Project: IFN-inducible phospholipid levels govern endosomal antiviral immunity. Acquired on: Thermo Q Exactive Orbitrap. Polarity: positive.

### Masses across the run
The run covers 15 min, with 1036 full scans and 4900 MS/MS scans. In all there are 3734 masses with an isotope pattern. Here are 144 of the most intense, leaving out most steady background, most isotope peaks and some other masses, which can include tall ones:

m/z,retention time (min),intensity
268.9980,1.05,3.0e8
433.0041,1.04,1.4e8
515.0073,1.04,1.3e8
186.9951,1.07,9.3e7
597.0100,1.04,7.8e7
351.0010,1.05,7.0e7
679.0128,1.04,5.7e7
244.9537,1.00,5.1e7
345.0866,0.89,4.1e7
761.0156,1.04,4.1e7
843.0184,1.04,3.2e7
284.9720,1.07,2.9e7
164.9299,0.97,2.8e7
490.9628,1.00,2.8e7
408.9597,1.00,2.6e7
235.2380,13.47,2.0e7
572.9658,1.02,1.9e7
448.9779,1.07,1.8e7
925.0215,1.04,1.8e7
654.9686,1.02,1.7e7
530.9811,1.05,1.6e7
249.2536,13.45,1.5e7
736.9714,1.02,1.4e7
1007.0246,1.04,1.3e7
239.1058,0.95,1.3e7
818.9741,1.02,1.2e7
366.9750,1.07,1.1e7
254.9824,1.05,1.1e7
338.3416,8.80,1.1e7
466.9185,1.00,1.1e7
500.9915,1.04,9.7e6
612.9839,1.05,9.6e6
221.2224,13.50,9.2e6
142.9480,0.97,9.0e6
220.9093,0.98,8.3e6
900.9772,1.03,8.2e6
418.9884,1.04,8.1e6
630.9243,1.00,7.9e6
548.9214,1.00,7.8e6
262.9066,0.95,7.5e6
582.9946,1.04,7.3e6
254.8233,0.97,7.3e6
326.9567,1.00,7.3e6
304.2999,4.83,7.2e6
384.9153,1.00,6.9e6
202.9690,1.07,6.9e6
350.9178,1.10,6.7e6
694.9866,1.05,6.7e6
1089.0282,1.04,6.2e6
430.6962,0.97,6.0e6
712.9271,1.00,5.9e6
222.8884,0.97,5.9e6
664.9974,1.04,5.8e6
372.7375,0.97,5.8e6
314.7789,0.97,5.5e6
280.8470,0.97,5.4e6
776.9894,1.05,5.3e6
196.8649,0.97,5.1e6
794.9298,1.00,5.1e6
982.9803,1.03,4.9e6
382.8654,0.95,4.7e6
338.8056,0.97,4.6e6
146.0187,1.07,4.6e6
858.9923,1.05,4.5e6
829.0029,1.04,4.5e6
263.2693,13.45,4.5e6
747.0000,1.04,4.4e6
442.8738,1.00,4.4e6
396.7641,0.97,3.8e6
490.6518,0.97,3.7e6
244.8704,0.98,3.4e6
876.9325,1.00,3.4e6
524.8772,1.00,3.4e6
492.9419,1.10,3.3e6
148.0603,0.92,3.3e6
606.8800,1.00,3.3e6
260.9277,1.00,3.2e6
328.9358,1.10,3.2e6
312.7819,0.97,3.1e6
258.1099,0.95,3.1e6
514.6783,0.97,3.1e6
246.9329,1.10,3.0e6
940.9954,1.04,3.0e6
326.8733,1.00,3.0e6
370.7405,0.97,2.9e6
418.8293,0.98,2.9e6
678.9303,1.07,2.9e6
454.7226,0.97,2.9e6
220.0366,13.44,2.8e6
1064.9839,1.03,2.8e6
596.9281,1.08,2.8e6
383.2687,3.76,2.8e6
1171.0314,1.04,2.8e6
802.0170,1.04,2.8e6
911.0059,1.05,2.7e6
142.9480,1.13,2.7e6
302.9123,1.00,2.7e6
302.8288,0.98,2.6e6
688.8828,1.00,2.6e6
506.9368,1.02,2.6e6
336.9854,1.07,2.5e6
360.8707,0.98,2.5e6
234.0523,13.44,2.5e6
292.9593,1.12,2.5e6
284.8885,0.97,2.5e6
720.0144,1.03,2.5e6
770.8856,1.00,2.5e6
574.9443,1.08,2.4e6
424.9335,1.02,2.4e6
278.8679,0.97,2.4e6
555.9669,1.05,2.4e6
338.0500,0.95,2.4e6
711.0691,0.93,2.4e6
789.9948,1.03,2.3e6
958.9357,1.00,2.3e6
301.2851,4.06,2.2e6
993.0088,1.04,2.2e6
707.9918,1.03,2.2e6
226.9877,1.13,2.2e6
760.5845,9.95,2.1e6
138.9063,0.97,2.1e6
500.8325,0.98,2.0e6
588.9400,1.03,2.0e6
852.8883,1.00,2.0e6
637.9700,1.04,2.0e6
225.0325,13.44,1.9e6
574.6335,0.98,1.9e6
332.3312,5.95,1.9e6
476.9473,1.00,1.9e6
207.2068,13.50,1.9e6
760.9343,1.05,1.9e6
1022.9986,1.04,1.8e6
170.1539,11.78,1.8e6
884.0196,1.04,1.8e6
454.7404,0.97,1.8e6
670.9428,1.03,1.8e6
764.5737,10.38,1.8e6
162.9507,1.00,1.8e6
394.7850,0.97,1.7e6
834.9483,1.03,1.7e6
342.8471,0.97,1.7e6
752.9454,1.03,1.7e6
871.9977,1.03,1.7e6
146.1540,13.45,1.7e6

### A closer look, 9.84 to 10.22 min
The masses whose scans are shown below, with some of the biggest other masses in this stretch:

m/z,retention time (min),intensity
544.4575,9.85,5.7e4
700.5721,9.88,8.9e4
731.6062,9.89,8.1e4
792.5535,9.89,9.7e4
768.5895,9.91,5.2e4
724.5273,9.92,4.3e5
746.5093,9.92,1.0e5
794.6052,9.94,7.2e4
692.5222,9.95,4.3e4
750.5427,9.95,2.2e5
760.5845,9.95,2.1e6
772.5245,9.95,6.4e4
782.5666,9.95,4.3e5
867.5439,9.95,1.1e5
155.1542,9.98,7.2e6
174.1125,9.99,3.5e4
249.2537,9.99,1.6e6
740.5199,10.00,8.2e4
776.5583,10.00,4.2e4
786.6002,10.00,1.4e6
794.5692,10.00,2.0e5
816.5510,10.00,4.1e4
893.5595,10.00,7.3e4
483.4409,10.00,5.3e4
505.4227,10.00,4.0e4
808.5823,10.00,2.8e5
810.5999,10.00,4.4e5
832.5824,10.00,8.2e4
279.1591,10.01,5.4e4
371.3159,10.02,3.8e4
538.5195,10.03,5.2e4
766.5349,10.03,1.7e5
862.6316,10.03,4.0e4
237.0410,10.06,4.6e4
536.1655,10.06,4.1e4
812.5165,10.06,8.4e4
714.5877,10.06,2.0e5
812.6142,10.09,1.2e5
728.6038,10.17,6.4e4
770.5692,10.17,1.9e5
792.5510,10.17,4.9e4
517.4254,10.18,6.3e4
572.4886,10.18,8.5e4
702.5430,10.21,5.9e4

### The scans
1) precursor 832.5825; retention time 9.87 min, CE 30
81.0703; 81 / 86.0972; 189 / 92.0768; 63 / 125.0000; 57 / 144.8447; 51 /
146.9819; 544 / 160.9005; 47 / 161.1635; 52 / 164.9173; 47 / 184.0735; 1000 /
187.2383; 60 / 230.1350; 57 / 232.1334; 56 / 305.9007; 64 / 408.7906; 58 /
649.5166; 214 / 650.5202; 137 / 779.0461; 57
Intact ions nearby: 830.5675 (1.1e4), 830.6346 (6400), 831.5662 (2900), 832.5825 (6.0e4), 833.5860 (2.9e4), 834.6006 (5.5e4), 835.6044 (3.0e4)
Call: C48H83NO8P+; most likely C48H82NO8P as [M+H]+. No structure assigned. Class: Glycerophospholipids. This scan alone may not settle the call.
Fragment ions: 232.1334 C14H18NO2+ | 184.0735 C5H15NO4P+ | 125.0000 C2H6O4P+ | 86.0972 C5H12N+ | 81.0703 C6H9+

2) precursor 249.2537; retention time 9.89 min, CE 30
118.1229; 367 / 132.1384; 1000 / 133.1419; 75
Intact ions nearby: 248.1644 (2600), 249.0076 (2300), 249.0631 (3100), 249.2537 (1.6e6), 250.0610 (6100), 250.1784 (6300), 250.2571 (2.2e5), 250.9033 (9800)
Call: Low-mass fragments fit 132.1384 C7H18NO+, 118.1229 C6H16NO+.

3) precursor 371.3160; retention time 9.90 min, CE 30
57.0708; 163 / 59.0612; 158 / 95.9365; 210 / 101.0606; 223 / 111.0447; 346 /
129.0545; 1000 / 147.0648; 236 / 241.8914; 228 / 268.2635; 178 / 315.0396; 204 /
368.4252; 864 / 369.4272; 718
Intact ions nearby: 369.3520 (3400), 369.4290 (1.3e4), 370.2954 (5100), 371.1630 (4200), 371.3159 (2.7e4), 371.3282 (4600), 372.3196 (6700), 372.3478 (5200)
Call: [M+H]+ of C22H42O4, probably Di(2-ethylhexyl) adipate, CCCCC(CC)COC(=O)CCCCC(=O)OCC(CC)CCCC. Some main peaks are unassigned, so the spectrum may be mixed.

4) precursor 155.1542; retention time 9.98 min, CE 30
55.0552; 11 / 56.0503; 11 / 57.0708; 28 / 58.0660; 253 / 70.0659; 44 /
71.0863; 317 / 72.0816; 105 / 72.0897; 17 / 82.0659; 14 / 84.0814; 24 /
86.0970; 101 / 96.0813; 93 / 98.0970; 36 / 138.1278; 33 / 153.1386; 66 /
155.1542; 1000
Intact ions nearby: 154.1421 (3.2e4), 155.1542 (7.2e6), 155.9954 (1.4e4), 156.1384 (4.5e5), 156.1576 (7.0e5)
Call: Composition C9H19N2+; not identified further.
Fragment ions: 155.1542 C9H19N2+ (precursor) | 138.1278 C9H16N+ | 98.0970 C6H12N+ | 96.0813 C6H10N+ | 86.0970 C5H12N+ | 84.0814 C5H10N+ | 82.0659 C5H8N+ | 72.0816 C4H10N+ | 71.0863 C5H11+ | 70.0659 C4H8N+ | 58.0660 C3H8N+ | 57.0708 C4H9+

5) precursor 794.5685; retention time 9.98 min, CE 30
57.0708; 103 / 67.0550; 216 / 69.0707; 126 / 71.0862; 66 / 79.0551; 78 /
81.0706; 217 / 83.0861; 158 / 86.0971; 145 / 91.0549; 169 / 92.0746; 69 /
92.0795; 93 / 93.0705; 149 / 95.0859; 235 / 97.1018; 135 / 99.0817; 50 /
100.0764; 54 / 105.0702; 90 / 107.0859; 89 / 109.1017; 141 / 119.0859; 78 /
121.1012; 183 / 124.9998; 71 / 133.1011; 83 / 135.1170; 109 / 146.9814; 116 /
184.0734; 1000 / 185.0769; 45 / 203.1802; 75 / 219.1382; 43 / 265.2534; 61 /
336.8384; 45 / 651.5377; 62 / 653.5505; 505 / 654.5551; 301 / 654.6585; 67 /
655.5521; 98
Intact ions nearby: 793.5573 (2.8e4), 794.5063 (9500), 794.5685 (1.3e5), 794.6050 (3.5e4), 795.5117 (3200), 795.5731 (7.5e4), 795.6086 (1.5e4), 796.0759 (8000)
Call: Best ion formula, uncertain: C45H81NO8P+.
Fragment ions: 651.5377 C43H71O4+ | 265.2534 C18H33O+ | 219.1382 C14H19O2+ | 203.1802 C15H23+ | 184.0734 C5H15NO4P+ | 135.1170 C10H15+ | 133.1011 C10H13+ | 124.9998 C2H6O4P+ | 121.1012 C9H13+ | 119.0859 C9H11+ | 109.1017 C8H13+ | 107.0859 C8H11+ | 105.0702 C8H9+ | 100.0764 C5H10NO+ | 99.0817 C6H11O+ | 97.1018 C7H13+ | 95.0859 C7H11+ | 93.0705 C7H9+ | 91.0549 C7H7+ | 86.0971 C5H12N+ | 83.0861 C6H11+ | 81.0706 C6H9+ | 79.0551 C6H7+ | 71.0862 C5H11+ | 69.0707 C5H9+ | 67.0550 C5H7+ | 57.0708 C4H9+

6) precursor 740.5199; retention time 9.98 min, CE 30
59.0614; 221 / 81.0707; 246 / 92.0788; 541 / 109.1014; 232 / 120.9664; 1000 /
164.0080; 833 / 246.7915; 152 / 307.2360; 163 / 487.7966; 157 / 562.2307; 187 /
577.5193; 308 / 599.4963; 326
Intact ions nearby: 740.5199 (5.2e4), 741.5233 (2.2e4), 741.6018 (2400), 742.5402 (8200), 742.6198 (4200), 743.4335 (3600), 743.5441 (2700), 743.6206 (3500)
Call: Best ion formula, uncertain: C39H76NNaO8P+. This scan alone may not settle the call. Some main peaks are unassigned, so the spectrum may be mixed.

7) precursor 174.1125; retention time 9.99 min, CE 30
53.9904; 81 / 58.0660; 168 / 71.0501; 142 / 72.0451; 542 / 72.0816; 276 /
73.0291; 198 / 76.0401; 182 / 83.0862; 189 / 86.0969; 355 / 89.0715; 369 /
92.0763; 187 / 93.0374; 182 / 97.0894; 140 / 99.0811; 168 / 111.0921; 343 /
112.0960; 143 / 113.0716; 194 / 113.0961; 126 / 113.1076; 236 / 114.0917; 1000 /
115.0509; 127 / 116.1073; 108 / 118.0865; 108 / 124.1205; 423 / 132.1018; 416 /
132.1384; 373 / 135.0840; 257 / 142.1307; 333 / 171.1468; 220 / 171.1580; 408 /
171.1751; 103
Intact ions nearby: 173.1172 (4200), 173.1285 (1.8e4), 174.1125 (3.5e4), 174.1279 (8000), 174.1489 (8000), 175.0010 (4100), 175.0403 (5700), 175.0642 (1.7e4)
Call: C8H16NO3+; most likely C8H15NO3 as [M+H]+. No structure assigned.
Fragment ions: 132.1018 C6H14NO2+ | 118.0865 C5H12NO2+ | 116.1073 C6H14NO+ | 114.0917 C6H12NO+ | 113.0961 C7H13O+ | 99.0811 C6H11O+ | 86.0969 C5H12N+ | 83.0862 C6H11+ | 76.0401 C2H6NO2+ | 73.0291 C3H5O2+ | 72.0816 C4H10N+ | 72.0451 C3H6NO+ | 71.0501 C4H7O+ | 58.0660 C3H8N+

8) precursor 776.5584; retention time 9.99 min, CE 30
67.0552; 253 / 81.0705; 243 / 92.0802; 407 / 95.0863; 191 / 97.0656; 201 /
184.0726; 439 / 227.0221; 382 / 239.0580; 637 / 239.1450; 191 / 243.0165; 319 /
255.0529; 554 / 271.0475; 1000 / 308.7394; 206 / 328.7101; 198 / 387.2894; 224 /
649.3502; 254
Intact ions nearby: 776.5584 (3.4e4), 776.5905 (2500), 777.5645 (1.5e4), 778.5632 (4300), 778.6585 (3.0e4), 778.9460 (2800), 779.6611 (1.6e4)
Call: Best ion formula, uncertain: C45H79NO7P+.

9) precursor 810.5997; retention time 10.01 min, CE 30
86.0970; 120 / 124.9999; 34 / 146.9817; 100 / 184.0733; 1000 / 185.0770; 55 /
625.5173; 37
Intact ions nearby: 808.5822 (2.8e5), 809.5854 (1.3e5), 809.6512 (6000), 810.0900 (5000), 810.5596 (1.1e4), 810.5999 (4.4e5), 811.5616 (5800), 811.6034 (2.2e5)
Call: C46H85NO8P+; most likely C46H84NO8P as [M+H]+. No structure assigned. Class: Glycerophospholipids.
Fragment ions: 184.0733 C5H15NO4P+ | 86.0970 C5H12N+

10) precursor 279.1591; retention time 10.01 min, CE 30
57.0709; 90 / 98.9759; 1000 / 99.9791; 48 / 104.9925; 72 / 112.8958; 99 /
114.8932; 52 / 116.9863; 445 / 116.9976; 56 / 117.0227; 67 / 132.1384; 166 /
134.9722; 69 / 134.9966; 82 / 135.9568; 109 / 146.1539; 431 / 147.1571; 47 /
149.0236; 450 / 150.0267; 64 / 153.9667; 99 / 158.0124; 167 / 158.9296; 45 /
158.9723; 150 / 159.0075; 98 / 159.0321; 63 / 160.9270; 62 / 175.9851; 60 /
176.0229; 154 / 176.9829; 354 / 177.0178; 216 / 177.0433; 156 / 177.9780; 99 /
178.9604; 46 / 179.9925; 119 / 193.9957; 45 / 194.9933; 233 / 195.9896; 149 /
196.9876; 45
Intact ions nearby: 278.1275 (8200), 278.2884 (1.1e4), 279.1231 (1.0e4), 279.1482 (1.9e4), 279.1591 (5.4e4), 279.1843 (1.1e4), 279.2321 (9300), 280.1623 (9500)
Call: Composition C16H23O4+; not identified further. Some main peaks are unassigned, so the spectrum may be mixed. The spectrum may be mixed.

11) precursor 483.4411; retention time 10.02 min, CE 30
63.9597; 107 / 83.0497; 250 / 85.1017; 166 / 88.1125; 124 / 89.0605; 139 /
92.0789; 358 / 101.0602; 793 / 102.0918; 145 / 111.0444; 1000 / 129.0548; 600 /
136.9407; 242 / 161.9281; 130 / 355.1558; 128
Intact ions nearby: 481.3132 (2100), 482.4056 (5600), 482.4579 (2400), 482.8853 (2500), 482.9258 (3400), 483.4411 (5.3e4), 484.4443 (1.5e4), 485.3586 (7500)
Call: C30H59O4+; most likely C30H58O4 as [M+H]+. No structure assigned.
Fragment ions: 129.0548 C6H9O3+ | 111.0444 C6H7O2+ | 101.0602 C5H9O2+ | 85.1017 C6H13+ | 83.0497 C5H7O+
Structure candidates for C30H58O4 [M+H]+, most likely first: 0.08 6-oxo-6-tetracosoxyhexanoic acid, CCCCCCCCCCCCCCCCCCCCCCCCOC(=O)CCCCC(=O)O | 0.06 didodecyl hexanedioate, CCCCCCCCCCCCOC(=O)CCCCC(=O)OCCCCCCCCCCCC | 0.04 6-O-tridecyl 1-O-undecyl hexanedioate, CCCCCCCCCCCCCOC(=O)CCCCC(=O)OCCCCCCCCCCC | 0.82 other

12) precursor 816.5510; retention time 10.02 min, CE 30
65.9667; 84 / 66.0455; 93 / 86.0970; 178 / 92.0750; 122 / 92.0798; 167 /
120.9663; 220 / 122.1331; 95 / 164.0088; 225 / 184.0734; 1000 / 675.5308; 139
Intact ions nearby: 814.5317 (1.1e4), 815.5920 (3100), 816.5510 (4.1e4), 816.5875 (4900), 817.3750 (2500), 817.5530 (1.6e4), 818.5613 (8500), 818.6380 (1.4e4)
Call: Composition C45H80NNaO8P+; not identified further. This ion alone may not settle the call.
Fragment ions: 164.0088 C2H8NNaO4P+ | 86.0970 C5H12N+

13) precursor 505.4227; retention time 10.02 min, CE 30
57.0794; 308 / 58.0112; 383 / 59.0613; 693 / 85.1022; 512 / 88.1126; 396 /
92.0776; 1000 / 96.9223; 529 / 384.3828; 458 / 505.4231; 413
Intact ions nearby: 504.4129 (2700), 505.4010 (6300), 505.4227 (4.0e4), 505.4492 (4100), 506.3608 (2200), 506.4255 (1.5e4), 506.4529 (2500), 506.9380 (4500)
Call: Elutes with scan 11, and the two masses fit one molecule, C30H58O4, as [M+H]+ there and [M+Na]+ here. That would make the ion C30H58NaO4+.

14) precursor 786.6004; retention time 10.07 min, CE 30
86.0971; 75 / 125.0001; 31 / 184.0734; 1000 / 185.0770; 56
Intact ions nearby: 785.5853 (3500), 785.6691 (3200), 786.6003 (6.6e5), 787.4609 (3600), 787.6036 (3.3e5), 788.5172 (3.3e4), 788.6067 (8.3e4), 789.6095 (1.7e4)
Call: [M+H]+ of PC 36:2, C44H84NO8P (rule-based lipid annotation).
Fragment ions: 184.0734 C5H15NO4P+ | 86.0971 C5H12N+

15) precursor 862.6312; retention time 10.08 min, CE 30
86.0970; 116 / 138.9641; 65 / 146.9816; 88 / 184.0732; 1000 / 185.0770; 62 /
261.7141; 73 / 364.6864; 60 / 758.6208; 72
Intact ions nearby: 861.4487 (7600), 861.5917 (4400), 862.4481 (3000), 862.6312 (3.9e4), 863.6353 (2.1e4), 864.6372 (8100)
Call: C50H89NO8P+; most likely C50H88NO8P as [M+H]+. No structure assigned.
Fragment ions: 184.0732 C5H15NO4P+ | 86.0970 C5H12N+

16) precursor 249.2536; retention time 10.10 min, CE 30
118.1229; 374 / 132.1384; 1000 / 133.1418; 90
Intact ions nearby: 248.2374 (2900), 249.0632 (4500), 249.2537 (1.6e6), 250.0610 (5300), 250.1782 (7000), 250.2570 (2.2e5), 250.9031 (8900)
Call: Low-mass fragments fit 132.1384 C7H18NO+, 118.1229 C6H16NO+.

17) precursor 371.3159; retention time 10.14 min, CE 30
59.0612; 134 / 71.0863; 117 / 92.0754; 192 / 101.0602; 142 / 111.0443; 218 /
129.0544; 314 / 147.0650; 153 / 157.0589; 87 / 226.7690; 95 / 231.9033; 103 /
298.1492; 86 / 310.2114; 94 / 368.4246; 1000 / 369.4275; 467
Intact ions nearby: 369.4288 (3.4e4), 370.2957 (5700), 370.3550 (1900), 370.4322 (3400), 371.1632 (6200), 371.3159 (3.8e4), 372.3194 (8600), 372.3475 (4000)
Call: Best ion formula, uncertain: C22H43O4+. This spectrum alone may not be enough to confirm it. Some main peaks are unassigned, so the spectrum may be mixed.

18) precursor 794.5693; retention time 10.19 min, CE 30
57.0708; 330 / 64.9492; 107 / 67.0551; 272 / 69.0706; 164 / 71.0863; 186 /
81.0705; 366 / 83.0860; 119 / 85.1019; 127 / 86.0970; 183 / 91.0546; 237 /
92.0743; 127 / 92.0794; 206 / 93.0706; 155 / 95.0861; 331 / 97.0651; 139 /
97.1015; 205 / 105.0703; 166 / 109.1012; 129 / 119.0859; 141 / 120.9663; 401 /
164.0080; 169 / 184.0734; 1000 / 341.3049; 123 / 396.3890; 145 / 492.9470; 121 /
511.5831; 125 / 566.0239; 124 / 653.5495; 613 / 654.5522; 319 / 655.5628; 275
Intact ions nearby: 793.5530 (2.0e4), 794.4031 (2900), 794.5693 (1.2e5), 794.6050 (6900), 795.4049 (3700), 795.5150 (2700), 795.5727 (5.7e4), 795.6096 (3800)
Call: Best ion formula, uncertain: C45H81NO8P+.
Fragment ions: 184.0734 C5H15NO4P+ | 119.0859 C9H11+ | 109.1012 C8H13+ | 105.0703 C8H9+ | 97.1015 C7H13+ | 97.0651 C6H9O+ | 95.0861 C7H11+ | 93.0706 C7H9+ | 91.0546 C7H7+ | 86.0970 C5H12N+ | 85.1019 C6H13+ | 83.0860 C6H11+ | 81.0705 C6H9+ | 71.0863 C5H11+ | 69.0706 C5H9+ | 67.0551 C5H7+ | 57.0708 C4H9+

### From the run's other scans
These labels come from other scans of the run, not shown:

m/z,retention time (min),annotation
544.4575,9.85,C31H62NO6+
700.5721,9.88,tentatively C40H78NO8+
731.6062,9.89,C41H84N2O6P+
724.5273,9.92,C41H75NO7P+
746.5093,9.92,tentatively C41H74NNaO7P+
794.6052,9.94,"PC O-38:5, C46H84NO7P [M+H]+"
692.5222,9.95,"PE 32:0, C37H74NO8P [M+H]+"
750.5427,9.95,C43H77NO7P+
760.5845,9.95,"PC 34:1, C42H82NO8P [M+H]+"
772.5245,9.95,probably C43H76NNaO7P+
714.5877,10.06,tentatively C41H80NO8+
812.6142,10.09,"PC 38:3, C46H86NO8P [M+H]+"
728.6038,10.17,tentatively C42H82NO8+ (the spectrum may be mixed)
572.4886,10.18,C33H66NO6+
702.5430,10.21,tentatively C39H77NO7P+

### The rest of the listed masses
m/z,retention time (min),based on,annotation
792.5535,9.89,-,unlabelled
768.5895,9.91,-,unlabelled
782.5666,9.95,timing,probably [M+Na]+ of the molecule that gives 760.5845 (PC 34:1)
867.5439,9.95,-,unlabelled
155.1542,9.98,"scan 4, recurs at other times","C9H19N2+ (perhaps background, or a peak's tail)"
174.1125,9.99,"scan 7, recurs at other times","probably C8H15NO3 [M+H]+ (perhaps background, or a peak's tail)"
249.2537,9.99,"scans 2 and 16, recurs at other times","unlabelled (perhaps background, or a peak's tail)"
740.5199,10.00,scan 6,tentatively C39H76NNaO8P+ (the spectrum may be mixed)
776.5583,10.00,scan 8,tentatively C45H79NO7P+
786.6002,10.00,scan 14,"PC 36:2, C44H84NO8P [M+H]+"
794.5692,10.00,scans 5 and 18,tentatively C45H81NO8P+
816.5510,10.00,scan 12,probably C45H80NNaO8P+
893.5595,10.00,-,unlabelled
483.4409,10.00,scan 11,probably C30H58O4 [M+H]+
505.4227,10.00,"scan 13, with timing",probably [M+Na]+ of the molecule that gives 483.4409 (C30H58O4)
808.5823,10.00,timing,probably [M+Na]+ of the molecule that gives 786.6002 (PC 36:2)
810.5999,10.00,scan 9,probably C46H84NO8P [M+H]+
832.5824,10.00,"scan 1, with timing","probably C48H82NO8P [M+H]+, though it may just be [M+Na]+ of the molecule that gives 810.5999 (C46H84NO8P)"
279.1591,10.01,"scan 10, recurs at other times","probably C16H23O4+ (the spectrum may be mixed) (perhaps background, or a peak's tail)"
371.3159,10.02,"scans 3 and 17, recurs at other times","likely Di(2-ethylhexyl) adipate, C22H42O4 [M+H]+ (the spectrum may be mixed), usually a lab contaminant (perhaps background, or a peak's tail)"
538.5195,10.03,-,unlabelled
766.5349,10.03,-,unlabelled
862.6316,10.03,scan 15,probably C50H88NO8P [M+H]+
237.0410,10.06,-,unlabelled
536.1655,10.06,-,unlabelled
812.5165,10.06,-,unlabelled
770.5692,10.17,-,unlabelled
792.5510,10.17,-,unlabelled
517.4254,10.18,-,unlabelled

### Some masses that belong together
- At 9.95 min, 2 masses probably come from one molecule, PC 34:1 (C42H82NO8P): 760.5845 [M+H]+ and 782.5666 [M+Na]+.
- At 10.00 min, 2 masses probably come from one molecule, PC 36:2 (C44H84NO8P): 786.6002 [M+H]+ and 808.5823 [M+Na]+.
- At 10.00 min, 2 masses probably come from one molecule, C30H58O4: 483.4409 [M+H]+ and 505.4227 [M+Na]+.